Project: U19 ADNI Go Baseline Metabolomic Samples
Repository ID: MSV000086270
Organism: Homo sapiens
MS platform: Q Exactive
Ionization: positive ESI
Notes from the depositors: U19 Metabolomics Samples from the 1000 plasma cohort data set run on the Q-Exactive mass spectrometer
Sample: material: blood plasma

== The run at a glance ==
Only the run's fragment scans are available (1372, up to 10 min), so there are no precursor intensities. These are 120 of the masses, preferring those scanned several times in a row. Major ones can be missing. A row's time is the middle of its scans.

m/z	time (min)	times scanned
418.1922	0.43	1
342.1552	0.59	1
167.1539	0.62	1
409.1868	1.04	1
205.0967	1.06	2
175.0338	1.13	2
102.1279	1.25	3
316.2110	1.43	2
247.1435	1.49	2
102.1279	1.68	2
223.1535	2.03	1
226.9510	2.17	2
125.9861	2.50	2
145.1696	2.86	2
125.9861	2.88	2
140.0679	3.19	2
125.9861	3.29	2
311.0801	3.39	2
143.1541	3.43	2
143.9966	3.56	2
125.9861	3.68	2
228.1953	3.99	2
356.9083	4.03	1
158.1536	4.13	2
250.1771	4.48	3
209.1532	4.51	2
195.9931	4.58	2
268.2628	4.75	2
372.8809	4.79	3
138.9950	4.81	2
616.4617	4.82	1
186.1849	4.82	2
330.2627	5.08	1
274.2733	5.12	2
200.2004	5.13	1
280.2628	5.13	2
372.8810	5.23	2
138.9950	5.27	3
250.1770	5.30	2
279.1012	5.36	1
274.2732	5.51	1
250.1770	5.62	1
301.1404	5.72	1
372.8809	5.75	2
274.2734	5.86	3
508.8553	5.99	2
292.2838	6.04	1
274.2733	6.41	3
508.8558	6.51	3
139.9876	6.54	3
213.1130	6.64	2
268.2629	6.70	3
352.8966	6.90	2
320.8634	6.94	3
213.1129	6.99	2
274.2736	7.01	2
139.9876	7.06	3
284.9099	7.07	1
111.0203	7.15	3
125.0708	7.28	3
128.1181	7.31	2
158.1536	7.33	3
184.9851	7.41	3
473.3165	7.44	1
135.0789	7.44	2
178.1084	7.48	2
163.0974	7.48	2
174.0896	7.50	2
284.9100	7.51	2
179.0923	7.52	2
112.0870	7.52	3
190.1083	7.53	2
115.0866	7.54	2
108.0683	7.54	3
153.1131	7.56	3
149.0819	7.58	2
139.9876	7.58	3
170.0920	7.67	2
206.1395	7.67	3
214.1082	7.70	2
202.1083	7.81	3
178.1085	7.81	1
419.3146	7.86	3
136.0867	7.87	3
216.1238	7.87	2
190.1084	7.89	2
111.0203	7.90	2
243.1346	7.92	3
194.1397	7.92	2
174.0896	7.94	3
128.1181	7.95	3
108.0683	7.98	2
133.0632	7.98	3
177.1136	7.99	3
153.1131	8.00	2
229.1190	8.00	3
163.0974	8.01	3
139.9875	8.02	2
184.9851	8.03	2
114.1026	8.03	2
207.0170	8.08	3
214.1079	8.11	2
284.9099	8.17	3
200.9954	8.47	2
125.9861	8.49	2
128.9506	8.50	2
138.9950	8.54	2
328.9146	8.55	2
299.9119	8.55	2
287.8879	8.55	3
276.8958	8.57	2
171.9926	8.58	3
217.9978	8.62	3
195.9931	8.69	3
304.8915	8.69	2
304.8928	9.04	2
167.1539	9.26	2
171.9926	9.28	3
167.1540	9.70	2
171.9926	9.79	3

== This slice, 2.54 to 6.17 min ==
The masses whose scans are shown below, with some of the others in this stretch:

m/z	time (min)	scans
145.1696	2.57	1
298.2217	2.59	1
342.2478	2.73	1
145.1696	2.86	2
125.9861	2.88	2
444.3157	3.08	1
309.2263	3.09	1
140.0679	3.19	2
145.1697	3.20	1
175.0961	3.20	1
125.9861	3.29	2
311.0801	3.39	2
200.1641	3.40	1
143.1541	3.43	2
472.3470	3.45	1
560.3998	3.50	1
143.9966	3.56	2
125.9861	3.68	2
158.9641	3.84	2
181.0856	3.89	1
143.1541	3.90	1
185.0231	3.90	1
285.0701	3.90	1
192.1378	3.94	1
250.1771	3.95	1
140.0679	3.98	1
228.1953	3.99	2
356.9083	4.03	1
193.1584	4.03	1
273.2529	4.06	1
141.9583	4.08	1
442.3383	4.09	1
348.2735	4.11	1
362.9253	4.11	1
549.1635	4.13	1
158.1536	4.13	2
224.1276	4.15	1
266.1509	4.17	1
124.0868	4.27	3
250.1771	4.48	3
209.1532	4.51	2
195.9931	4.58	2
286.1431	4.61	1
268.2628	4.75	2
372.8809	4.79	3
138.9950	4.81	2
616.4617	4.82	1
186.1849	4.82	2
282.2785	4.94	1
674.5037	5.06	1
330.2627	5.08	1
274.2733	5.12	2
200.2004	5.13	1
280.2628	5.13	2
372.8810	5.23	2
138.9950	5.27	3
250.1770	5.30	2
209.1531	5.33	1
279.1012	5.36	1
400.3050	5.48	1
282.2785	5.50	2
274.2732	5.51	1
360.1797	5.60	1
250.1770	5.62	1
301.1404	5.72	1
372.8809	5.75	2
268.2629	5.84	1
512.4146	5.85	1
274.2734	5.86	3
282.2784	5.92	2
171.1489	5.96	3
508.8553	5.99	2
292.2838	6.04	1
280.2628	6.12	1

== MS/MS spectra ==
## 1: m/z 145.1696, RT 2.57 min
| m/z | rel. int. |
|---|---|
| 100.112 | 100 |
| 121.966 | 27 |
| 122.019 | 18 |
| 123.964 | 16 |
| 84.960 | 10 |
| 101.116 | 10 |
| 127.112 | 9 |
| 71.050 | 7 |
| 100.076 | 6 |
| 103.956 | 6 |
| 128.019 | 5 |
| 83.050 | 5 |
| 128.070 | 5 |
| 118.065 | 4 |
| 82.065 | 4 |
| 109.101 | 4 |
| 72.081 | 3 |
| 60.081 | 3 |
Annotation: C8H21N2+; most likely C8H20N2 as [M+H]+. No structure assigned. Confidence 0.91. Class: Organonitrogen compounds.
Peaks: 100.112 C6H14N+ loss of C2H7N
Chance of each structure for C8H20N2 [M+H]+: N,N'-diethylbutane-1,4-diamine, CCNCCCCNCC, p=0.27; none of these, p=0.73

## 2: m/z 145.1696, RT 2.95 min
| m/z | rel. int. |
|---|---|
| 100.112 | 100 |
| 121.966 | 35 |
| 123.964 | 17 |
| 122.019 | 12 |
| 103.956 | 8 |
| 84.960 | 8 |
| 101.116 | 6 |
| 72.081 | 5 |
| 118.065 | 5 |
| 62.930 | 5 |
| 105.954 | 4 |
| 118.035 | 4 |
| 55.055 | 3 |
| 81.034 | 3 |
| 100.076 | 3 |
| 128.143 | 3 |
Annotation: C8H21N2+; most likely C8H20N2 as [M+H]+. No structure assigned. Confidence 0.92. Class: Organonitrogen compounds.
Peaks: 100.112 C6H14N+ loss of C2H7N; 72.081 C4H10N+ loss of C4H11N
Chance of each structure for C8H20N2 [M+H]+: N,N'-diethylbutane-1,4-diamine, CCNCCCCNCC, p=0.28; none of these, p=0.72

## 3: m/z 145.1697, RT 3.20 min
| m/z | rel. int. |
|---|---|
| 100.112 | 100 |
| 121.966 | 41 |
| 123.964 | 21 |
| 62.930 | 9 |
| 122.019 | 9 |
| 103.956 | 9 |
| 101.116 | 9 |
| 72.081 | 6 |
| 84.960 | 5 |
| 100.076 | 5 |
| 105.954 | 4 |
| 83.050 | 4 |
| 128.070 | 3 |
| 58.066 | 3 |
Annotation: C8H21N2+; most likely C8H20N2 as [M+H]+. No structure assigned. Confidence 0.92. Class: Organonitrogen compounds.
Peaks: 100.112 C6H14N+ loss of C2H7N; 72.081 C4H10N+ loss of C4H11N
Chance of each structure for C8H20N2 [M+H]+: N,N'-diethylbutane-1,4-diamine, CCNCCCCNCC, p=0.27; none of these, p=0.73

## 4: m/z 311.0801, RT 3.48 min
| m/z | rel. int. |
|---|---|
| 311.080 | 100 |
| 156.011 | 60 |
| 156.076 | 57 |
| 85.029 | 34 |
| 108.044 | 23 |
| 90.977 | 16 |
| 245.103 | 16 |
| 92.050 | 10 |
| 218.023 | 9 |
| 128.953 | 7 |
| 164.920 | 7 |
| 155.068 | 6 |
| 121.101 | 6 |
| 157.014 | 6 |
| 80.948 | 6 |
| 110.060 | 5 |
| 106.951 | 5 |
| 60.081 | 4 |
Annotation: Level 3: C12H14N4O4S | [M+H]+ | Sulfadimethoxine or isomer | COc1cc(NS(=O)(=O)c2ccc(N)cc2)nc(OC)n1 The isomer Sulfadoxine (COc1ncnc(NS(=O)(=O)c2ccc(N)cc2)c1OC) fits about as well. (Benzenoids > Benzene and substituted derivatives).
Peaks: 311.080 precursor; 245.103 C12H13N4O2+ loss of H2O2S; 218.023 C6H8N3O4S+ loss of C6H7N; 156.076 C6H10N3O2+; 156.011 C6H6NO2S+; 155.068 C6H9N3O2+•; 110.060 C6H8NO+; 108.044 C6H6NO+; 92.050 C6H6N+

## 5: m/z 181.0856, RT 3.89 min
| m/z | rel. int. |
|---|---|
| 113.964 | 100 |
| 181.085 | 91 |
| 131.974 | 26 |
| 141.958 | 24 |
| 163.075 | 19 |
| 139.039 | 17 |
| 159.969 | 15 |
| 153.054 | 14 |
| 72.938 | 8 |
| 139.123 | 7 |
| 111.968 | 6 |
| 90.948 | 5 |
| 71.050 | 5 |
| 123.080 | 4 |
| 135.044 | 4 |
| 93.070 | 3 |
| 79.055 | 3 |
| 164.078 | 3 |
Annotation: Best ion formula, uncertain: C10H13O3+. Much of the strong signal is not assigned to this ion.

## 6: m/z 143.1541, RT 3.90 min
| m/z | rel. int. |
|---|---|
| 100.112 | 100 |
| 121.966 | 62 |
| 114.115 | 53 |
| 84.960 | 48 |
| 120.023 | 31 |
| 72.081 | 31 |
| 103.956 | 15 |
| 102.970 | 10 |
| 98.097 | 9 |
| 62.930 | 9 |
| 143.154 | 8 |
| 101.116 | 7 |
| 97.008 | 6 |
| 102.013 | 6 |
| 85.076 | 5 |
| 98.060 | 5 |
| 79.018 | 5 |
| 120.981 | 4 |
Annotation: C8H19N2+; most likely C8H18N2 as [M+H]+. No structure assigned. Confidence 0.73.
Peaks: 143.154 precursor; 100.112 C6H14N+ loss of C2H5N; 98.097 C6H12N+ loss of C2H7N; 85.076 C4H9N2+ loss of C4H10; 72.081 C4H10N+ loss of C4H9N

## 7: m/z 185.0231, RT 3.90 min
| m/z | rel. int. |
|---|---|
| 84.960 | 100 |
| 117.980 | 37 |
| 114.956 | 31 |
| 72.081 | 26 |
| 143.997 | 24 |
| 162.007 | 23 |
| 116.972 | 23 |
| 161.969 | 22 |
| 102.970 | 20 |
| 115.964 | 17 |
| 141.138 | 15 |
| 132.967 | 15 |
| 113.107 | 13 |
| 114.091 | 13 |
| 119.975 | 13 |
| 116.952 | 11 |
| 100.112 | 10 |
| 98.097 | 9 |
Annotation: Likely inorganic or metal-containing ion. A better scan would help confirm this. Confidence 0.78.

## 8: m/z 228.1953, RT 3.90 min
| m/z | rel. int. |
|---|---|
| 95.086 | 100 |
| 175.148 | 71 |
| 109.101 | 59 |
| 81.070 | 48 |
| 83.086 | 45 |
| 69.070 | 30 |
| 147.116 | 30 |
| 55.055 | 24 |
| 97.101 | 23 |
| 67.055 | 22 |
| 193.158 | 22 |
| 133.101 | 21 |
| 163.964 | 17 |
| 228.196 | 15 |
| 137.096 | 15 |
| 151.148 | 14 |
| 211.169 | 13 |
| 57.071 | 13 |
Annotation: Ion formula C13H26NO2+; adduct and structure open. Confidence 1.00. Class: Fatty Acyls.
Peaks: 228.196 precursor; 211.169 C13H23O2+ loss of NH3; 193.158 C13H21O+ loss of H2O + NH3; 175.148 C13H19+ loss of 2 H2O + NH3; 151.148 C11H19+ loss of C2H7NO2; 147.116 C11H15+; 133.101 C10H13+; 109.101 C8H13+; 97.101 C7H13+; 95.086 C7H11+; 83.086 C6H11+; 81.070 C6H9+; 69.070 C5H9+; 67.055 C5H7+; 57.071 C4H9+; 55.055 C4H7+

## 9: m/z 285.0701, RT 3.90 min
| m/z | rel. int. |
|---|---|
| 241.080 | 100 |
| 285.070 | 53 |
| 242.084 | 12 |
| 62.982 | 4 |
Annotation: Likely inorganic or metal-containing ion. A better scan would help confirm this. Confidence 0.78.

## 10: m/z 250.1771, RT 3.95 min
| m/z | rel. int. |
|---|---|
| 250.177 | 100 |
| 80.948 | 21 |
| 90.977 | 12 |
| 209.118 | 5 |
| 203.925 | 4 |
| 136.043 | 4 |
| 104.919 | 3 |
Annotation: Ion formula C13H25NNaO2+; adduct and structure open. Another ion of the same compound would help confirm this.

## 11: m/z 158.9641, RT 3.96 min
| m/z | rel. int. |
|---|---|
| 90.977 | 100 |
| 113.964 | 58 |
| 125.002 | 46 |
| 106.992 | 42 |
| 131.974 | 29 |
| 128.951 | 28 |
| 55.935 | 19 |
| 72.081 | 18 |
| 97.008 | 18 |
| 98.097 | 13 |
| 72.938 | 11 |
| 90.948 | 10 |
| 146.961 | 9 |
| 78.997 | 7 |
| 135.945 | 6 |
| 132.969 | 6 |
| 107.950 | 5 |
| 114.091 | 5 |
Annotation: Likely salt cluster ion. A better scan would help confirm this. Confidence 0.78.

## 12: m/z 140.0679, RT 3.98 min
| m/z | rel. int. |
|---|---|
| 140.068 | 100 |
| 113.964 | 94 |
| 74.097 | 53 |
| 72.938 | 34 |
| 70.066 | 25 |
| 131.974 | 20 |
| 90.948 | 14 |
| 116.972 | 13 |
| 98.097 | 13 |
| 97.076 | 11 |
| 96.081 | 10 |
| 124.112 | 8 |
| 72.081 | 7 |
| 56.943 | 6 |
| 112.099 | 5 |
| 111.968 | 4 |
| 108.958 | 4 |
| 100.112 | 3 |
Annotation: Formula: undetermined. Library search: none.

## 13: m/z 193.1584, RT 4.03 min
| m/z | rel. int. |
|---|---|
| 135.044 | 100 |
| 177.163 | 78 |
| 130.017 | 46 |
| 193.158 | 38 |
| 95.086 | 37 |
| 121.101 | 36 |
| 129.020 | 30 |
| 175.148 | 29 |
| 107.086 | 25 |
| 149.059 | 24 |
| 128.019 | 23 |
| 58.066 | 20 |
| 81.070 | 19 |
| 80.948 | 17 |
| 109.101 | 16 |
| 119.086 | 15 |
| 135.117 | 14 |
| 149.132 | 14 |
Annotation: Ion formula C13H21O+; adduct and structure open. Possibly formed in the source.

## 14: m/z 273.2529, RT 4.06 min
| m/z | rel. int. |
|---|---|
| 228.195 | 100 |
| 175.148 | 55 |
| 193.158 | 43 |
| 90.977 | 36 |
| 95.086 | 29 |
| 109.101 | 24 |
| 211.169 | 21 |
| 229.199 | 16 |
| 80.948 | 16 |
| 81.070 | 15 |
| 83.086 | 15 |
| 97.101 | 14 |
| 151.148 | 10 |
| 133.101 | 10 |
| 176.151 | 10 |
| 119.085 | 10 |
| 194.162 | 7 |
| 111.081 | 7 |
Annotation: Neutral losses: C2H7N to 228.195. Low-mass fragments fit 151.148 C11H19+, 97.101 C7H13+, 83.086 C6H11+. Tentative formulas, best first: C15H33N2O2+, score 0.21. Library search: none.

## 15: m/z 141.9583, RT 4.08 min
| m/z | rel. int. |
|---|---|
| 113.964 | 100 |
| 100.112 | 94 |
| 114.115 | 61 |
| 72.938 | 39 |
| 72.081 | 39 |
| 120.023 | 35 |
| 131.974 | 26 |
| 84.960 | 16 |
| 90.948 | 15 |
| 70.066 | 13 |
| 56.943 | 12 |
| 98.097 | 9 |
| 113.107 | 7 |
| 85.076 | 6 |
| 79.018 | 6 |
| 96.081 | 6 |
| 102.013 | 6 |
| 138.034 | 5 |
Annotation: Likely inorganic or metal-containing ion. Confidence 0.80.

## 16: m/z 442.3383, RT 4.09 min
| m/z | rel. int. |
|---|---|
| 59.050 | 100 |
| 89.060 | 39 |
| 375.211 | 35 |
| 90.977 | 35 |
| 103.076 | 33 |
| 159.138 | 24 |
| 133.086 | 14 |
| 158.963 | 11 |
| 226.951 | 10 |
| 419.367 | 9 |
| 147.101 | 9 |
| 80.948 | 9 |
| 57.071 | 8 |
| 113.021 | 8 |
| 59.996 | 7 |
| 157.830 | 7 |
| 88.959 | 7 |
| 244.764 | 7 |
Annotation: Low-mass fragments fit 159.138 C9H19O2+, 147.101 C7H15O3+, 133.086 C6H13O3+, 103.076 C5H11O2+, 89.060 C4H9O2+. Commonly read as 89.060 (polyethylene glycol unit), though other structures fit. Formula: undetermined. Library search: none.

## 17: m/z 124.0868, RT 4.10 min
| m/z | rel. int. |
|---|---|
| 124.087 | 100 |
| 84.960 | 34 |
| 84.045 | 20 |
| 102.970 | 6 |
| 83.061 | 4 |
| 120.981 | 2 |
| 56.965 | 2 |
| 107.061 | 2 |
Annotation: Best ion formula, uncertain: C6H10N3+. The call may need more than this one scan.

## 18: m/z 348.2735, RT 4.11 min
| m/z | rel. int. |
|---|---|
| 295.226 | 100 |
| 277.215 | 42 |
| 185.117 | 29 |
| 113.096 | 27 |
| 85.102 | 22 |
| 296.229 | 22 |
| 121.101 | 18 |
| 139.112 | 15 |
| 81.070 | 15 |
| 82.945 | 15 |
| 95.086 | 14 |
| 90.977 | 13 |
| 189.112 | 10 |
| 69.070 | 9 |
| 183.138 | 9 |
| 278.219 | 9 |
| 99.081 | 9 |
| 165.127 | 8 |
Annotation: A weak lead: FA 18:1;O3, C18H34O5, [M+NH4]+. Confidence 0.57.
Peaks: 295.226 C18H31O3+ loss of 2 H2O + NH3; 277.215 C18H29O2+; 189.112 C9H17O4+; 185.117 C10H17O3+; 183.138 C11H19O2+; 165.127 C11H17O+; 139.112 C9H15O+; 121.101 C9H13+; 113.096 C7H13O+; 99.081 C6H11O+; 95.086 C7H11+; 85.102 C6H13+; 81.070 C6H9+; 69.070 C5H9+

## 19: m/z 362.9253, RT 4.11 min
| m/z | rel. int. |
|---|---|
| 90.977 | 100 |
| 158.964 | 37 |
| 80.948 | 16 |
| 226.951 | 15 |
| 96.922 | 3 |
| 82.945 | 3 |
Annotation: Likely salt cluster ion. Confidence 0.94.

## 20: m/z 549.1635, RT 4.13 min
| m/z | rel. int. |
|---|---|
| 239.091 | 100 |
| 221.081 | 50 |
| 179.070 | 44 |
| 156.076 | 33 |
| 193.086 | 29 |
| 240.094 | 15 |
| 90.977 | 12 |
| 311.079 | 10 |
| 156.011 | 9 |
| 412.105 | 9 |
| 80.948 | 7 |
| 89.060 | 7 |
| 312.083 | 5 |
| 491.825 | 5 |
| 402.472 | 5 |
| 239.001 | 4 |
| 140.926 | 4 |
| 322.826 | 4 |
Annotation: Low-mass fragments fit 156.076 C6H10N3O2+, 89.060 C4H9O2+. Tentative formulas, best first: C24H29N4O9S+, score 0.12. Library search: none.

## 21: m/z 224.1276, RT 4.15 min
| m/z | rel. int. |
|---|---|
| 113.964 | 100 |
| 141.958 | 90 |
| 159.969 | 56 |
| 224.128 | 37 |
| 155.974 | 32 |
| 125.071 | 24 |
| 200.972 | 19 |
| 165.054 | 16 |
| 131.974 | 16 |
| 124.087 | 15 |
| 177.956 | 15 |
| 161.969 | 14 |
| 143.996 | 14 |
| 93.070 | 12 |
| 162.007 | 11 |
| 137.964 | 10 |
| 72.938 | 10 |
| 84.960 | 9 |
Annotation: Best ion formula, uncertain: C12H18NO3+. A better scan would help confirm this. Much of the strong signal is not assigned to this ion.

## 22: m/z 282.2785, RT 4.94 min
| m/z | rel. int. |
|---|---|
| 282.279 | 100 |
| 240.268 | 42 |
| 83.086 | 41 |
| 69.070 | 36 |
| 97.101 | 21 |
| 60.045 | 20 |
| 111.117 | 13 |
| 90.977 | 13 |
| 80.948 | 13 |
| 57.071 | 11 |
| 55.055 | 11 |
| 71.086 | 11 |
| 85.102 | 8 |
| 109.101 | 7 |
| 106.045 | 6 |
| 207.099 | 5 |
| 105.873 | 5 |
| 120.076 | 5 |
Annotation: Ion formula C18H36NO+; adduct and structure open. Confidence 1.00.
Peaks: 282.279 precursor; 240.268 C16H34N+ loss of C2H2O; 111.117 C8H15+; 109.101 C8H13+; 97.101 C7H13+; 85.102 C6H13+; 83.086 C6H11+; 71.086 C5H11+; 69.070 C5H9+; 60.045 C2H6NO+; 57.071 C4H9+; 55.055 C4H7+
Chance of each structure: N-[(E)-hexadec-2-enyl]acetamide, CCCCCCCCCCCCCC=CCNC(C)=O as [M+H]+, p=0.44; N-[(2S,3R)-3-hydroxyhexadecan-2-yl]acetamide, CCCCCCCCCCCCCC(O)C(C)NC(C)=O as [M+H-H2O]+, p=0.08; none of these, p=0.48

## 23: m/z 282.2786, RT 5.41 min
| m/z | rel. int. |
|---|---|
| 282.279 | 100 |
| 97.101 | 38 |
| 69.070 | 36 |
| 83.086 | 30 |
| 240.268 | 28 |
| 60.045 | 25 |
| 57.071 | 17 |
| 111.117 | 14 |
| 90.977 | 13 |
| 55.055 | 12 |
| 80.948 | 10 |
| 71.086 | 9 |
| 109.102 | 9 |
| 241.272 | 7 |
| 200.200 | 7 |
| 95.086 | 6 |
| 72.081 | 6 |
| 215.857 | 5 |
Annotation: Ion formula C18H36NO+; adduct and structure open. Confidence 1.00.
Peaks: 282.279 precursor; 240.268 C16H34N+ loss of C2H2O; 200.200 C12H26NO+ loss of C6H10; 111.117 C8H15+; 109.102 C8H13+; 97.101 C7H13+; 95.086 C7H11+; 83.086 C6H11+; 72.081 C4H10N+; 71.086 C5H11+; 69.070 C5H9+; 60.045 C2H6NO+; 57.071 C4H9+; 55.055 C4H7+

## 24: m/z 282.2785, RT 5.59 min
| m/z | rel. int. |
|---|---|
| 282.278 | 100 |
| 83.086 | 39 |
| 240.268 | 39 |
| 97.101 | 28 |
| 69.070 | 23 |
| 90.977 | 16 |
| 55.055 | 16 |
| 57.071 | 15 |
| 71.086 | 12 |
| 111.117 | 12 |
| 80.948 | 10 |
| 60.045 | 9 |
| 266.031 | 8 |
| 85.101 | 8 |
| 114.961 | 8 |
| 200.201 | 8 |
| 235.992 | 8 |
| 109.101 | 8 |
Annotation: Ion formula C18H36NO+; adduct and structure open. Confidence 1.00.
Peaks: 282.278 precursor; 240.268 C16H34N+ loss of C2H2O; 200.201 C12H26NO+ loss of C6H10; 111.117 C8H15+; 109.101 C8H13+; 97.101 C7H13+; 85.101 C6H13+; 83.086 C6H11+; 71.086 C5H11+; 69.070 C5H9+; 60.045 C2H6NO+; 57.071 C4H9+; 55.055 C4H7+
Chance of each structure: CCCCCCC=CCCCCCCCCNC(C)=O as [M+H]+ (in silico), p=0.08; N-[(2S,3R)-3-hydroxyhexadecan-2-yl]acetamide, CCCCCCCCCCCCCC(O)C(C)NC(C)=O as [M+H-H2O]+, p=0.04; none of these, p=0.88

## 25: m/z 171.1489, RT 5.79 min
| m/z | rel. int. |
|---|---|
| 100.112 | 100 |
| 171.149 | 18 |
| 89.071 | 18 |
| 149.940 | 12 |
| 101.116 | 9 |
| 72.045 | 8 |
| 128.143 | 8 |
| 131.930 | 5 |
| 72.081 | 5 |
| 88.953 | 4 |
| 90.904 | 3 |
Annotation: C9H19N2O+; most likely C9H18N2O as [M+H]+. No structure assigned. Confidence 0.90.
Peaks: 171.149 precursor; 128.143 C8H18N+ loss of HNCO; 100.112 C6H14N+ loss of C3H5NO; 89.071 C3H9N2O+ loss of C6H10; 72.081 C4H10N+ loss of C5H9NO; 72.045 C3H6NO+ loss of C6H13N
Chance of each structure for C9H18N2O [M+H]+: 2-amino-N-cyclohexylpropanamide, CC(N)C(=O)NC1CCCCC1, p=0.21; none of these, p=0.79

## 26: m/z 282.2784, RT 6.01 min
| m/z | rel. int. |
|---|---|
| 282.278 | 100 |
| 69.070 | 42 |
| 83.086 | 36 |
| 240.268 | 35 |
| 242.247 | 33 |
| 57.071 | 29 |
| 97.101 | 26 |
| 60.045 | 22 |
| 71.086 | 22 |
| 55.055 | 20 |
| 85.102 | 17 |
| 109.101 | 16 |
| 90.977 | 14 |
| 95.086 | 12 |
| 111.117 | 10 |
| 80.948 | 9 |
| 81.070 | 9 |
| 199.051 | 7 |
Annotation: Ion formula C18H36NO+; adduct and structure open. Confidence 1.00.
Peaks: 282.278 precursor; 242.247 C15H32NO+ loss of C3H4; 240.268 C16H34N+ loss of C2H2O; 111.117 C8H15+; 109.101 C8H13+; 97.101 C7H13+; 95.086 C7H11+; 85.102 C6H13+; 83.086 C6H11+; 81.070 C6H9+; 71.086 C5H11+; 69.070 C5H9+; 60.045 C2H6NO+; 57.071 C4H9+; 55.055 C4H7+

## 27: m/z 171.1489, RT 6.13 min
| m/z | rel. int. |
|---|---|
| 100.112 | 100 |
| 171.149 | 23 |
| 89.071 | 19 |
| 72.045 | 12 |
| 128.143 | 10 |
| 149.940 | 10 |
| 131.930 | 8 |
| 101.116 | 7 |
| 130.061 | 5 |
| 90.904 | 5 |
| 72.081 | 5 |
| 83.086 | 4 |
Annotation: C9H19N2O+; most likely C9H18N2O as [M+H]+. No structure assigned. Confidence 0.90.
Peaks: 171.149 precursor; 128.143 C8H18N+ loss of HNCO; 100.112 C6H14N+ loss of C3H5NO; 89.071 C3H9N2O+ loss of C6H10; 72.081 C4H10N+ loss of C5H9NO; 72.045 C3H6NO+ loss of C6H13N
Chance of each structure for C9H18N2O [M+H]+: 2-amino-N-cyclohexylpropanamide, CC(N)C(=O)NC1CCCCC1, p=0.21; none of these, p=0.79

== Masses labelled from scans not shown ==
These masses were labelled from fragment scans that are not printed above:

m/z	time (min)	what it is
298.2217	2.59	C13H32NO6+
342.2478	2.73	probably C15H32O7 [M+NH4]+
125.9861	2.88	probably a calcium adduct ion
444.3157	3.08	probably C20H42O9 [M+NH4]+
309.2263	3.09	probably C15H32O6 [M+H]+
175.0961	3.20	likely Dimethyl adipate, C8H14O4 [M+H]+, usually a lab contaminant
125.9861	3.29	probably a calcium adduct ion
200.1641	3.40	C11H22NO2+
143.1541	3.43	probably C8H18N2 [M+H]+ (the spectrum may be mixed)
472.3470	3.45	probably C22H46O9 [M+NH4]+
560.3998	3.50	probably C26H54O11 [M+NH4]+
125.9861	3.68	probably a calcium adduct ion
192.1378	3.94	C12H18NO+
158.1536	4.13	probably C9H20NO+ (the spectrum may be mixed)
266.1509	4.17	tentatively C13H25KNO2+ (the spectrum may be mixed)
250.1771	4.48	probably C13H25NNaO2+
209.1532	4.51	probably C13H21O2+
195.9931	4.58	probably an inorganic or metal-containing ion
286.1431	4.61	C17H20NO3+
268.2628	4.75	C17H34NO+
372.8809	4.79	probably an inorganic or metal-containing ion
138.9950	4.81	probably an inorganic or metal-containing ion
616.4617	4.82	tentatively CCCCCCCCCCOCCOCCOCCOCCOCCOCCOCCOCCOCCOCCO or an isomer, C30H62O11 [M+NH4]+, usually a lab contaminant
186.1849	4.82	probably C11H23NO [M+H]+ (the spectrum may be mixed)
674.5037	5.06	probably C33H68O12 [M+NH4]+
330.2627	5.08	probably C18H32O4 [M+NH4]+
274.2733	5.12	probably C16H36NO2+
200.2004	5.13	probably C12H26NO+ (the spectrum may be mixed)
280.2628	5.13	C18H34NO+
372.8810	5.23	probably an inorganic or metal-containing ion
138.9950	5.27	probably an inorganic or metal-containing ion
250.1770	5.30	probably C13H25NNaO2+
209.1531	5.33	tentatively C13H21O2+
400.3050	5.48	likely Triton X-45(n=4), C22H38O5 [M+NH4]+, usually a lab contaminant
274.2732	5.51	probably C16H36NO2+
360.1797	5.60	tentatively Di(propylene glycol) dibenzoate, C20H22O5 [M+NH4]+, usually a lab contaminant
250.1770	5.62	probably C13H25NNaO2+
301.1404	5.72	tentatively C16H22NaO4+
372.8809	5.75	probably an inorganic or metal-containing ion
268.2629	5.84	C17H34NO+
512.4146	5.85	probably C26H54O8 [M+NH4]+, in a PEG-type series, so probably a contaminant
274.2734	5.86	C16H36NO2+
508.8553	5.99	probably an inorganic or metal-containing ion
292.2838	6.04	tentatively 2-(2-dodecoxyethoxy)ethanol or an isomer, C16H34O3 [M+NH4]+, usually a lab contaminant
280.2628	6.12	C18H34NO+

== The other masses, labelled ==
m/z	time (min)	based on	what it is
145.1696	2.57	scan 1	probably C8H20N2 [M+H]+
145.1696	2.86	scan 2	probably C8H20N2 [M+H]+
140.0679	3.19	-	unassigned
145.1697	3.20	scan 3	probably C8H20N2 [M+H]+
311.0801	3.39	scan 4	tentatively Sulfadimethoxine or an isomer, C12H14N4O4S [M+H]+, often an added standard
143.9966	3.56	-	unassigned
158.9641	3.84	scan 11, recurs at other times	probably a salt cluster ion (perhaps background, or a peak's tail)
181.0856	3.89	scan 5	tentatively C10H13O3+ (the spectrum may be mixed)
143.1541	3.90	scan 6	probably C8H18N2 [M+H]+
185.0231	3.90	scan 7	probably an inorganic or metal-containing ion
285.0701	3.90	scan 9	probably an inorganic or metal-containing ion
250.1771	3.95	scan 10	probably C13H25NNaO2+
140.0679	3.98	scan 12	unassigned
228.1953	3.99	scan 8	C13H26NO2+
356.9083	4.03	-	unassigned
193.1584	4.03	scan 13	probably C13H21O+
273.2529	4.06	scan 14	unassigned
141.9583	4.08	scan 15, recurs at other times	probably an inorganic or metal-containing ion (perhaps background, or a peak's tail)
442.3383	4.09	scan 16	unassigned
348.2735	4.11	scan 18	tentatively FA 18:1;O3, C18H34O5 [M+NH4]+
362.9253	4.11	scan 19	probably a salt cluster ion
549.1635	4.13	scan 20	unassigned
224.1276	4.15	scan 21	tentatively C12H18NO3+ (the spectrum may be mixed)
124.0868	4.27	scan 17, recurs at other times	tentatively C6H10N3+ (perhaps background, or a peak's tail)
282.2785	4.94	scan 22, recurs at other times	C18H36NO+ (perhaps background, or a peak's tail)
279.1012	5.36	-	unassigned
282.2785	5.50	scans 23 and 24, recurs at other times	C18H36NO+ (perhaps background, or a peak's tail)
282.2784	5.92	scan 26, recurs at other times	C18H36NO+ (perhaps background, or a peak's tail)
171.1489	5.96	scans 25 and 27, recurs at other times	probably C9H18N2O [M+H]+ (perhaps background, or a peak's tail)